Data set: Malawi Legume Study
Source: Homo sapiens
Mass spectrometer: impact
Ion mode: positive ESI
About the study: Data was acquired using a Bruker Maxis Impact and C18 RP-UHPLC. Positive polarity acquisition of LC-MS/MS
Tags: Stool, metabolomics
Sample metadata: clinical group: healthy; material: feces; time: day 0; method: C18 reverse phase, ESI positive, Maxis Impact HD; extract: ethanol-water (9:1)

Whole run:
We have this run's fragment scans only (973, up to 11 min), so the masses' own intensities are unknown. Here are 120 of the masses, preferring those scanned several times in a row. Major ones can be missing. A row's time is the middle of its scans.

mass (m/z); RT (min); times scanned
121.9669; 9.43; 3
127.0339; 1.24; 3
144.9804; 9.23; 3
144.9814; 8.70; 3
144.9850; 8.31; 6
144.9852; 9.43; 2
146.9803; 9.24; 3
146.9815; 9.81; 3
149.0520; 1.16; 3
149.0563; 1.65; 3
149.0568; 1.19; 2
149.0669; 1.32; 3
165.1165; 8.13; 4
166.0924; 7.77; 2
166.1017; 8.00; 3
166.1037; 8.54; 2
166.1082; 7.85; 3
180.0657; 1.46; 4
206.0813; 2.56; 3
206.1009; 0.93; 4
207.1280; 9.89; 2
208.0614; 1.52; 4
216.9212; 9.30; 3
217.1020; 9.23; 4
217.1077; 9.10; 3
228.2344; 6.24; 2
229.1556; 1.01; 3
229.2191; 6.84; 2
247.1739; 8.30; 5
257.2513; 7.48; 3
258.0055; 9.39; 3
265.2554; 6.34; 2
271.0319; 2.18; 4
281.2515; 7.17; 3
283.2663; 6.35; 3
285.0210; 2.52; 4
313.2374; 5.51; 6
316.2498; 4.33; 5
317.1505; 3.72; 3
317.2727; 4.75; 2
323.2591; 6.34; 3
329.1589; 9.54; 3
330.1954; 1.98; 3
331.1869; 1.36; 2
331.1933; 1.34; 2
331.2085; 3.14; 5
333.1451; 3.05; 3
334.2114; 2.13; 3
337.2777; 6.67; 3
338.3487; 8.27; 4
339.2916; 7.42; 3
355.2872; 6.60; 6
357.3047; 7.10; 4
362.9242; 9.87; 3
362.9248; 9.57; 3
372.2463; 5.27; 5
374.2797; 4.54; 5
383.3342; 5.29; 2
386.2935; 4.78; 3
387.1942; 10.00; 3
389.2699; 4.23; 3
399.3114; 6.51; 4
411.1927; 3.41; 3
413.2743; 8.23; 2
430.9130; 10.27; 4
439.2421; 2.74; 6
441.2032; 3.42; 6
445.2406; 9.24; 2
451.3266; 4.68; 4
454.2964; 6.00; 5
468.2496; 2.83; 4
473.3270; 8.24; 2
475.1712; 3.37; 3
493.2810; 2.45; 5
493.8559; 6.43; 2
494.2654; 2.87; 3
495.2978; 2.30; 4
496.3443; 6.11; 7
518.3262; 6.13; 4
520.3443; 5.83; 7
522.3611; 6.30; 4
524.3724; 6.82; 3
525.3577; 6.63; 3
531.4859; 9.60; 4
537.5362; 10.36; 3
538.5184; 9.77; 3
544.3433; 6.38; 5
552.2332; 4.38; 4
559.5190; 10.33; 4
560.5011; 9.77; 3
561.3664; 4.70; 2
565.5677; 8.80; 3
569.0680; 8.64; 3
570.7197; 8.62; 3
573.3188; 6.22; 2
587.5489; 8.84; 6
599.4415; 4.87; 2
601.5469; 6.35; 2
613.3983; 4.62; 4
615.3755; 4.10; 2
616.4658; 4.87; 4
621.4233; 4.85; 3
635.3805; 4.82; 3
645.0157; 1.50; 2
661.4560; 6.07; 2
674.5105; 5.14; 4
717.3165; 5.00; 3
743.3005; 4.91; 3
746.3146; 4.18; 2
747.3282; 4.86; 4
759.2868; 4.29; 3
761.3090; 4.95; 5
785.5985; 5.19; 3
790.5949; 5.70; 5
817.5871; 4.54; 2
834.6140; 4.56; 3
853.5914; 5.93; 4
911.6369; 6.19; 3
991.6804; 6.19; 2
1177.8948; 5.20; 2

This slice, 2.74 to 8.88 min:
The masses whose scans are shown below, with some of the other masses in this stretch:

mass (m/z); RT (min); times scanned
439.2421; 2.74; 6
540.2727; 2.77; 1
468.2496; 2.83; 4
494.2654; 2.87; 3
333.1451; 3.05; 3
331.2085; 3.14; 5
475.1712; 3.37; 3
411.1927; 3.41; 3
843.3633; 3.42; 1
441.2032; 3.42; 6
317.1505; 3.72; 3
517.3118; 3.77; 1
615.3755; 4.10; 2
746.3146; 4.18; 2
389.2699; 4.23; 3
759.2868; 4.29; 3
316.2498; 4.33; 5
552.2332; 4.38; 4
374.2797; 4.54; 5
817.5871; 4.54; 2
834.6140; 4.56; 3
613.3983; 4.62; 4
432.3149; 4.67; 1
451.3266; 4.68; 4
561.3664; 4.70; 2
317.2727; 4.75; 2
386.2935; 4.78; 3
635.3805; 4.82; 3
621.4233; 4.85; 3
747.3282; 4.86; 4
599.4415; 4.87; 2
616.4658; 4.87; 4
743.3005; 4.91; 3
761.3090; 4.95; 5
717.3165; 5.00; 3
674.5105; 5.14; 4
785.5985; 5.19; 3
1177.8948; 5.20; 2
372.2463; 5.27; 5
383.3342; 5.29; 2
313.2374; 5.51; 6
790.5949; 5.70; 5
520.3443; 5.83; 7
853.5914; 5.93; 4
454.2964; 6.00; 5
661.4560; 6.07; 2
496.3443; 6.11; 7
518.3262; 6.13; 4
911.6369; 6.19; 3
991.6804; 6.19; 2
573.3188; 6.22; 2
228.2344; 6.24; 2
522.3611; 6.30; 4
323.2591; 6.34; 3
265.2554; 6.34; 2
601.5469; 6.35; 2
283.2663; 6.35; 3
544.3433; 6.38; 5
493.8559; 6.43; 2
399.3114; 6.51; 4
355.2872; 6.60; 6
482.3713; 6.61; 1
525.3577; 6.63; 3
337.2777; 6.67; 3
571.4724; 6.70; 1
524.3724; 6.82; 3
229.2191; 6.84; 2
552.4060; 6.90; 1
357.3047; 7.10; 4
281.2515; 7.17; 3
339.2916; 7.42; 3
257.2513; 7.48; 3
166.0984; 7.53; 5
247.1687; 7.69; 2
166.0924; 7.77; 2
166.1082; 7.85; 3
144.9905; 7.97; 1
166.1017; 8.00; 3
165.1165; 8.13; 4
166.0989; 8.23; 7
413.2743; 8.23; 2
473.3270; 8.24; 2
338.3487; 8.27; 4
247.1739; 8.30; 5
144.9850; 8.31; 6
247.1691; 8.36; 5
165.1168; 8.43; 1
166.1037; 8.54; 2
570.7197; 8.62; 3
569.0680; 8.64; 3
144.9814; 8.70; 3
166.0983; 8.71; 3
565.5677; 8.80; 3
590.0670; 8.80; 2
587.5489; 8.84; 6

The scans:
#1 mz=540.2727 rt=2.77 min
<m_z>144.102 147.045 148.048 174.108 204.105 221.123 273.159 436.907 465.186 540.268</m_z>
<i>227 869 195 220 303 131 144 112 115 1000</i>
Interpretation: Formula: undetermined. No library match.

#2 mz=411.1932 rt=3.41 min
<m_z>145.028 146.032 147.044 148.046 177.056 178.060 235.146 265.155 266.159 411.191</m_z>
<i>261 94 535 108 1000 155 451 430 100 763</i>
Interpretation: Tentatively COc1cc(C=CC(=O)NCCCCNC(=O)C=Cc2ccc(O)cc2)ccc1O (C23H26N2O5, [M+H]+). Likely class: Cinnamic acids and derivatives.
Chance of each structure for C23H26N2O5 [M+H]+:
- 0.69 COc1cc(C=CC(=O)NCCCCNC(=O)C=Cc2ccc(O)cc2)ccc1O
- 0.04 Coumaroyl feruloylputrescine, COc1cc(C=CC(=O)N(CCCCN)C(=O)C=Cc2ccc(O)cc2)ccc1O
- 0.27 other
Peaks:
- 145.028 C9H5O2+
- 147.044 C9H7O2+
- 177.056 C10H9O3+
- 235.146 C13H19N2O2+ (C10H8O3 lost)
- 265.155 C14H21N2O3+ (C9H6O2 lost)
- 411.191 precursor

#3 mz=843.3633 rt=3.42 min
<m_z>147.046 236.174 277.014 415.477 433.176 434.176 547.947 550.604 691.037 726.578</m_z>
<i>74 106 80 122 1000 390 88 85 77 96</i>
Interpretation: Comes out with scan 2, and the two masses fit one molecule, C23H26N2O5, as [M+H]+ there and [2M+Na]+ here. Tentatively COc1cc(C=CC(=O)NCCCCNC(=O)C=Cc2ccc(O)cc2)ccc1O (C23H26N2O5, [2M+Na]+). Likely class: Cinnamic acids and derivatives. Another ion of the same compound would help confirm this.

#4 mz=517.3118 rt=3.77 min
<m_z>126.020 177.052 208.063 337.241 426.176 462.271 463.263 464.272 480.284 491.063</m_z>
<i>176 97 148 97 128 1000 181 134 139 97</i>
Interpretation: Tentative composition C29H45N2O4S+. This scan alone may not settle the call.
Chance of each structure for C29H44N2O4S [M+H]+:
- 0.25 CC(CCC(=O)NN=Cc1cccs1)C1CCC2C3C(O)CC4CC(O)CCC4(C)C3CC(O)C12C
- 0.75 other
Peaks:
- 208.063 C7H14NO4S+
- 337.241 C17H37O4S+ (C12H8N2 lost)
- 463.263 C25H39N2O4S+ (C4H6 lost)

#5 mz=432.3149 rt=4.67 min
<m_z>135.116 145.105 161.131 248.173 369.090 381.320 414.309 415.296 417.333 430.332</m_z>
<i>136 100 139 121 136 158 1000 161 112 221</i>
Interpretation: Ion formula C26H42NO4+; adduct and structure open. This scan alone may not settle the call.

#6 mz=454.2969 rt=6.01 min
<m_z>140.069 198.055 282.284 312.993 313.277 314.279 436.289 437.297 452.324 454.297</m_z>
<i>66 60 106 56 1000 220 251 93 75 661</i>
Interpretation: Losses from the precursor: H2O to 436.289, C2H8NO4P to 313.277. Formula: undetermined. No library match.

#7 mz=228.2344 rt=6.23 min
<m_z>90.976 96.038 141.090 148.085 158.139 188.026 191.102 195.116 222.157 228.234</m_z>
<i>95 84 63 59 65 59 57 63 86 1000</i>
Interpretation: Tentative composition C14H30NO+. This scan alone may not settle the call.

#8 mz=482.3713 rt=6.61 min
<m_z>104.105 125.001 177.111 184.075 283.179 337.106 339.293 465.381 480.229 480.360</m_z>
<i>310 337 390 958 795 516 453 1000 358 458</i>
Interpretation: Formula: undetermined. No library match.

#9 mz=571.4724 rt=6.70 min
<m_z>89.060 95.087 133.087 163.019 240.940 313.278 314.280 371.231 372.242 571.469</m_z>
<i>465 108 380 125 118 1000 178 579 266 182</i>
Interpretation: Small ions: 89.060 C4H9O2+. Possible markers: 89.060 (polyethylene glycol unit). Formula: undetermined. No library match.

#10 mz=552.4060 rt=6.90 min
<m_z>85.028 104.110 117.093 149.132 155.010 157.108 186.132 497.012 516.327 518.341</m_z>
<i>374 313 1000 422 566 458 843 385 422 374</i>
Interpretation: Small ions: 85.028 C4H5O2+. Formula: undetermined. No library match.

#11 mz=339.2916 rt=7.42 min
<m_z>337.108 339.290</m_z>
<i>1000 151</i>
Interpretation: Tentative composition C21H39O3+. This scan alone may not settle the call. Much of the strong signal is not assigned to this ion.

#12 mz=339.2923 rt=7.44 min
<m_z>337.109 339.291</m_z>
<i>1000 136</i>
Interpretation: Tentative composition C21H39O3+. This scan alone may not settle the call. Much of the strong signal is not assigned to this ion.

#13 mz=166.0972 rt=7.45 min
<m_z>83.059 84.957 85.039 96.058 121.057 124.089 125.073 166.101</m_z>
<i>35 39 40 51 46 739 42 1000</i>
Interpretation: Ranked ion formulas (unconfirmed): C8H12N3O+, score 0.62. Top candidate: [M+H]+ of C8H11N3O. If C8H12N3O+: fragment formulas: 85.039 C3H5N2O+, 83.059 C4H7N2+. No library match.

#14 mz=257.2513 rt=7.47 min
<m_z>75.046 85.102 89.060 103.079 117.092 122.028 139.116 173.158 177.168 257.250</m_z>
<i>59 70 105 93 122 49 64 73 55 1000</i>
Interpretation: Formula: undetermined. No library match.

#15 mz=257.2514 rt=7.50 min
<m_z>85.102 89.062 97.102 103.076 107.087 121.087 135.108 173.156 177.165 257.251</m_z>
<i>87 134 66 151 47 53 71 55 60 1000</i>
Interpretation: Formula: undetermined. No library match.

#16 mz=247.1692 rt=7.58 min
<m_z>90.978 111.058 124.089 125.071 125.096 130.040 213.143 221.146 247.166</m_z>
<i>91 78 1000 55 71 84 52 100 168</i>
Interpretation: Tentative composition C16H23O2+.
Peaks:
- 125.096 C8H13O+ (C8H10O lost)

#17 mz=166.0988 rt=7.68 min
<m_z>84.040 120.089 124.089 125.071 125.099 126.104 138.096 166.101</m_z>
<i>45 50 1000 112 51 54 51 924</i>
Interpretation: Losses from the precursor: C2H2O to 124.089. Ranked ion formulas (unconfirmed): C8H12N3O+, score 0.12. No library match.

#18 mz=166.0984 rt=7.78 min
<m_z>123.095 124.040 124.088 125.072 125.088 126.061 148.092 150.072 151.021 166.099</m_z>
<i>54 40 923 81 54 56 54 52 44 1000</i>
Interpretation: Losses from the precursor: C2H2O to 124.088. Ranked ion formulas (unconfirmed): C8H12N3O+, score 0.17. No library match.

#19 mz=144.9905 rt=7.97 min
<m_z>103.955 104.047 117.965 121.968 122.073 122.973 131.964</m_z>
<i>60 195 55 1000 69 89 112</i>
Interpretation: Reads as inorganic or metal-containing ion.

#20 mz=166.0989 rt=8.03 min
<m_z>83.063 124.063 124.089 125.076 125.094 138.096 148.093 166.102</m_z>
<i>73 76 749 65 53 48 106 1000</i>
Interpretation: Losses from the precursor: C2H2O to 124.089. Ranked ion formulas (unconfirmed): C8H12N3O+, score 0.57. Top candidate: [M+H]+ of C8H11N3O. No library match.

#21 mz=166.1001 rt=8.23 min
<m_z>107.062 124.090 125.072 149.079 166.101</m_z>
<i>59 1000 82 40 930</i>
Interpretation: Losses from the precursor: C2H2O to 124.090. Small ions: 125.072 C6H9N2O+. Formula: undetermined. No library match.

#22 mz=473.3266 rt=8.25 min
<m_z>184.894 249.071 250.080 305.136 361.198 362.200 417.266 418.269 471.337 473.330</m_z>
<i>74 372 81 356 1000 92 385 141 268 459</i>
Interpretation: Tentative composition C29H45O5+. This scan alone may not settle the call.

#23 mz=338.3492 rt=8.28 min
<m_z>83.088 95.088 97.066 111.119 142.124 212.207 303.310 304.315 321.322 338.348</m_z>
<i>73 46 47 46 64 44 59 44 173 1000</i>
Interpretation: Losses from the precursor: NH3 to 321.322. Small ions: 97.066 C6H9O+. Formula: undetermined. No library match.

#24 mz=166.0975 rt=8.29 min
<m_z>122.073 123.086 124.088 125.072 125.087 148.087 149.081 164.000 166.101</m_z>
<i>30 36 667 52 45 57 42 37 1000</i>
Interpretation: Ranked ion formulas (unconfirmed): C8H12N3O+, score 0.88. Top candidate: [M+H]+ of C8H11N3O. If C8H12N3O+: assigned product ions: 148.087 C8H10N3+, 125.072 C6H9N2O+. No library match.

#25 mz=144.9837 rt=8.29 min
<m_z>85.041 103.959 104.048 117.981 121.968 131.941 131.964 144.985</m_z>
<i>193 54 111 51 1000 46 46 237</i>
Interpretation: Tentative composition C5H2N2NaS+. This scan alone may not settle the call. Much of the strong signal is not assigned to this ion.

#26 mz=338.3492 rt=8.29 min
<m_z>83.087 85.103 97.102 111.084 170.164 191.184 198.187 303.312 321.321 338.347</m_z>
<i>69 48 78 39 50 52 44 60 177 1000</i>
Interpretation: Losses from the precursor: NH3 to 321.321, H2O + NH3 to 303.312. Small ions: 97.102 C7H13+, 83.087 C6H11+. Formula: undetermined. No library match.

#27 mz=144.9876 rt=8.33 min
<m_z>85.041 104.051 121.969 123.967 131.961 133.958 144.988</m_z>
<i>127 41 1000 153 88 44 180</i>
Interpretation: Reads as inorganic or metal-containing ion.

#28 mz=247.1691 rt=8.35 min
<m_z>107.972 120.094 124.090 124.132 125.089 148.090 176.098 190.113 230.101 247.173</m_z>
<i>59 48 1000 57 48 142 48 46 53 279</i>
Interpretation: Tentative composition C16H23O2+. This scan alone may not settle the call.

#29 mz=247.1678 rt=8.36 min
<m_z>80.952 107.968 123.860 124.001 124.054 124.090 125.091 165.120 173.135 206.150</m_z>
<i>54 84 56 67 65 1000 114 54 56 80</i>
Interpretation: Tentative composition C16H23O2+. This scan alone may not settle the call. Much of the strong signal is not assigned to this ion.

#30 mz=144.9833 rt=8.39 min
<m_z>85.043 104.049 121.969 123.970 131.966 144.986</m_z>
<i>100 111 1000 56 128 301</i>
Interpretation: Tentative composition C5H2N2NaS+. This scan alone may not settle the call. Much of the strong signal is not assigned to this ion.

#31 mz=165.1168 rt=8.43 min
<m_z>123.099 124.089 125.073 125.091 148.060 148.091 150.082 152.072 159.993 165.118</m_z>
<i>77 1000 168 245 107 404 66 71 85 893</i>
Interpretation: Losses from the precursor: NH3 to 148.091. Formula: undetermined. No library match.

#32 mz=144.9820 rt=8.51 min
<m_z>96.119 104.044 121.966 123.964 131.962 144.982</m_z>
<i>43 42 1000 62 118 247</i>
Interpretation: Reads as inorganic or metal-containing ion.

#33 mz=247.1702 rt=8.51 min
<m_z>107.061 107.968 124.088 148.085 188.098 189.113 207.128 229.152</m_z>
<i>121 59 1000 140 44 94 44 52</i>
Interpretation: Tentative composition C16H23O2+. This scan alone may not settle the call.

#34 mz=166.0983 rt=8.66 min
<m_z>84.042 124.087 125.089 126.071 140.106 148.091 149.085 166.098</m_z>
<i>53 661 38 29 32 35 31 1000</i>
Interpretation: Ion C8H12N3O+, likely [M+H]+ of C8H11N3O; structure open. This scan alone may not settle the call.
Peaks:
- 124.087 C6H10N3+ (C2H2O lost)
- 166.098 precursor

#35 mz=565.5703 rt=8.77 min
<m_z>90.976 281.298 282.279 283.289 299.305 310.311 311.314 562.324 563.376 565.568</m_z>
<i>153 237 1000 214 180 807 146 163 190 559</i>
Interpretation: Likely N-[2-(hexadecanoylamino)ethyl]octadecanamide, CCCCCCCCCCCCCCCCCC(=O)NCCNC(=O)CCCCCCCCCCCCCCC or a close isomer (C36H72N2O2, [M+H]+). Likely class: Fatty Acyls. This scan alone may not settle the call.
Peaks:
- 282.279 C18H36NO+
- 299.305 C18H39N2O+
- 310.311 C20H40NO+
- 565.568 precursor

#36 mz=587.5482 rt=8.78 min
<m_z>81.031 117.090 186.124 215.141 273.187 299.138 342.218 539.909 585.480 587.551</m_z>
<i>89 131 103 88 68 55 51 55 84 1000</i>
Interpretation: Comes out with scan 35, and together they fit one molecule, C36H72N2O2, as [M+H]+ there and [M+Na]+ here. That would make the ion C36H72N2NaO2+.

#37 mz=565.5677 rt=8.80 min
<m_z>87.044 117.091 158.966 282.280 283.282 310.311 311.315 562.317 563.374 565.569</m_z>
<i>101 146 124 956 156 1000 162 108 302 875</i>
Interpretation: Tentative composition C36H73N2O2+.
Chance of each structure for C36H72N2O2 [M+H]+:
- 0.23 N-[2-(hexadecanoylamino)ethyl]octadecanamide, CCCCCCCCCCCCCCCCCC(=O)NCCNC(=O)CCCCCCCCCCCCCCC
- 0.08 N-[4-(hexadecanoylamino)butyl]hexadecanamide, CCCCCCCCCCCCCCCC(=O)NCCCCNC(=O)CCCCCCCCCCCCCCC
- 0.69 other
Peaks:
- 87.044 C4H7O2+
- 117.091 C6H13O2+
- 282.280 C18H36NO+
- 310.311 C20H40NO+
- 565.569 precursor

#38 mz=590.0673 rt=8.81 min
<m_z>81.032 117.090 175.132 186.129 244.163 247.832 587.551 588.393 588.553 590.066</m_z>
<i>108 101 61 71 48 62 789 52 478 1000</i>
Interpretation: Reads as inorganic or metal-containing ion.

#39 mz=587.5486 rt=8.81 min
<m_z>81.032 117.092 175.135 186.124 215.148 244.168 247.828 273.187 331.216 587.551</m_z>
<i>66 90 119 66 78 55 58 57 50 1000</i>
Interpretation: Elutes with scan 35, and together they fit one molecule, C36H72N2O2, as [M+H]+ there and [M+Na]+ here. The ion is then C36H72N2NaO2+.

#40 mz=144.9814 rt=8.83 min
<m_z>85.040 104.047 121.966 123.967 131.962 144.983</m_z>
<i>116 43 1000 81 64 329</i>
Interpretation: Reads as inorganic or metal-containing ion.

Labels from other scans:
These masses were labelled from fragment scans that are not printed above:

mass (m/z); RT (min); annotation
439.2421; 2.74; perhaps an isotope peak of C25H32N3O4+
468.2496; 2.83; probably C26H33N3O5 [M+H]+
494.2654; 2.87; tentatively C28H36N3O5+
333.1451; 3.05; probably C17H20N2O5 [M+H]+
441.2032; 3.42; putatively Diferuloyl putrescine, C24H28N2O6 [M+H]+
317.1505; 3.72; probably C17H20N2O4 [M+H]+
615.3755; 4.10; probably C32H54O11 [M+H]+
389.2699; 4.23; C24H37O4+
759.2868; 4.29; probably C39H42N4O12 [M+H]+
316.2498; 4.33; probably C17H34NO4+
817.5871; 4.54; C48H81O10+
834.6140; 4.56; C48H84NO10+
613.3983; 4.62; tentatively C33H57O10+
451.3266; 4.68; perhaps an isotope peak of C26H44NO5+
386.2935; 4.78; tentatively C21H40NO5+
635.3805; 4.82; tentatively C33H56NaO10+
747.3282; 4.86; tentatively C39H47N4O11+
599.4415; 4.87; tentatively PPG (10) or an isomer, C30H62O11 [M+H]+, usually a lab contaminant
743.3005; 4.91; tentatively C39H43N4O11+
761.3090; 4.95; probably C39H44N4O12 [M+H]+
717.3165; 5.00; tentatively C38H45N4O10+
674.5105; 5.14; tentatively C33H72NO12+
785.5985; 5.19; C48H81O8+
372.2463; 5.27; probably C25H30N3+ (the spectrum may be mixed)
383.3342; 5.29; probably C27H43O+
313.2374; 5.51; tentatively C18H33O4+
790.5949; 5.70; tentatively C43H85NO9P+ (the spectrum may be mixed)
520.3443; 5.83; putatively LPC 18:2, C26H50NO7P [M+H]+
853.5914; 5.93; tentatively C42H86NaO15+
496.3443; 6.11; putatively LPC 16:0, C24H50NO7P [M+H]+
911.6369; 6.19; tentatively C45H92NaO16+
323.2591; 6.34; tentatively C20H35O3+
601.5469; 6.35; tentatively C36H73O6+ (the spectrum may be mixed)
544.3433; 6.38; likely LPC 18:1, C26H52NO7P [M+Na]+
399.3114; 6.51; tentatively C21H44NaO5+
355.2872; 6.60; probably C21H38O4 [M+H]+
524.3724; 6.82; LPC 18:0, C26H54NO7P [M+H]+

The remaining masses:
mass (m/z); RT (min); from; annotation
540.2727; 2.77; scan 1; not assigned
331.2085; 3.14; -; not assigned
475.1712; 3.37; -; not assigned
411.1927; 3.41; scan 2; tentatively COc1cc(C=CC(=O)NCCCCNC(=O)C=Cc2ccc(O)cc2)ccc1O, C23H26N2O5 [M+H]+
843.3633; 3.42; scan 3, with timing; probably [2M+Na]+ of the molecule that gives 411.1927 (C23H26N2O5)
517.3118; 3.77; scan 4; tentatively C29H45N2O4S+
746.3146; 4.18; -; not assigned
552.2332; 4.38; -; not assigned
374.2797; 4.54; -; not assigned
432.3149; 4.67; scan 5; probably C26H42NO4+
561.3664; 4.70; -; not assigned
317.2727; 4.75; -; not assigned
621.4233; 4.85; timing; probably [M+Na]+ of the molecule that gives 599.4415 (tentatively PPG (10) or an isomer), usually a lab contaminant
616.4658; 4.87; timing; probably [M+NH4]+ of the molecule that gives 599.4415 (tentatively PPG (10) or an isomer), usually a lab contaminant
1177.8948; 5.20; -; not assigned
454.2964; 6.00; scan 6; not assigned
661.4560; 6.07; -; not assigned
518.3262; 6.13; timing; probably [M+Na]+ of the molecule that gives 496.3443 (putatively LPC 16:0)
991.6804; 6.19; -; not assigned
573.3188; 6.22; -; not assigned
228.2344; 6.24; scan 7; tentatively C14H30NO+
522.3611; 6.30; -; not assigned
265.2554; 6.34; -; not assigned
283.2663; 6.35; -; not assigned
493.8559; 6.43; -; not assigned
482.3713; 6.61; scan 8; not assigned
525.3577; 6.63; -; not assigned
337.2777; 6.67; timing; probably [M+H-H2O]+ of the molecule that gives 355.2872 (C21H38O4)
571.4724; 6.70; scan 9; not assigned
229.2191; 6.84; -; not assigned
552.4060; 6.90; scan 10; not assigned
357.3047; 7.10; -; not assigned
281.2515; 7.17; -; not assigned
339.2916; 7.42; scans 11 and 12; tentatively C21H39O3+ (the spectrum may be mixed)
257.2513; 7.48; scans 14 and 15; not assigned
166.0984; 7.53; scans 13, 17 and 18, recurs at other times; not assigned (perhaps background, or a peak's tail)
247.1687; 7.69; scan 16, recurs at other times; tentatively C16H23O2+ (perhaps background, or a peak's tail)
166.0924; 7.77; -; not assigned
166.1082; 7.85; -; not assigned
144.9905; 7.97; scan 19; probably an inorganic or metal-containing ion
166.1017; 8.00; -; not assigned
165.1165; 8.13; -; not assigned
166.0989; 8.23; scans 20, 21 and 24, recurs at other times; not assigned (perhaps background, or a peak's tail)
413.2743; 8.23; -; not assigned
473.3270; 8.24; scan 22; tentatively C29H45O5+
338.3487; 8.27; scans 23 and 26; not assigned
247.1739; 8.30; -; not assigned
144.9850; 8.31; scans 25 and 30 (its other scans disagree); tentatively C5H2N2NaS+ (the spectrum may be mixed)
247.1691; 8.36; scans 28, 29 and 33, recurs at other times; tentatively C16H23O2+ (perhaps background, or a peak's tail)
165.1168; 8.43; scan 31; not assigned
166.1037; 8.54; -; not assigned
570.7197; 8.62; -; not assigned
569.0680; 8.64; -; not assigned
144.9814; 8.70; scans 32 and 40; probably an inorganic or metal-containing ion
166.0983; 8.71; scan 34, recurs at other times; probably C8H11N3O [M+H]+ (perhaps background, or a peak's tail)
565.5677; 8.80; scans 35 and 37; likely N-[2-(hexadecanoylamino)ethyl]octadecanamide or an isomer, C36H72N2O2 [M+H]+, usually a lab contaminant
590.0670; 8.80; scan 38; probably an inorganic or metal-containing ion
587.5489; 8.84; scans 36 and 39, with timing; probably [M+Na]+ of the molecule that gives 565.5677 (likely N-[2-(hexadecanoylamino)ethyl]octadecanamide or an isomer), usually a lab contaminant

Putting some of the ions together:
- At 3.41 min, 2 masses probably come from one molecule, tentatively COc1cc(C=CC(=O)NCCCCNC(=O)C=Cc2ccc(O)cc2)ccc1O (C23H26N2O5): 411.1927 [M+H]+ and 843.3633 [2M+Na]+.
- At 4.87 min, 3 masses probably come from one molecule, tentatively PPG (10) or an isomer (C30H62O11), usually a lab contaminant: 599.4415 [M+H]+, 621.4233 [M+Na]+ and 616.4658 [M+NH4]+.
- At 6.11 min, 2 masses probably come from one molecule, putatively LPC 16:0 (C24H50NO7P): 496.3443 [M+H]+ and 518.3262 [M+Na]+.
- At 6.60 min, 2 masses probably come from one molecule, C21H38O4: 355.2872 [M+H]+ and 337.2777 [M+H-H2O]+.
- At 8.80 min, 2 masses probably come from one molecule, likely N-[2-(hexadecanoylamino)ethyl]octadecanamide or an isomer (C36H72N2O2), usually a lab contaminant: 565.5677 [M+H]+ and 587.5489 [M+Na]+.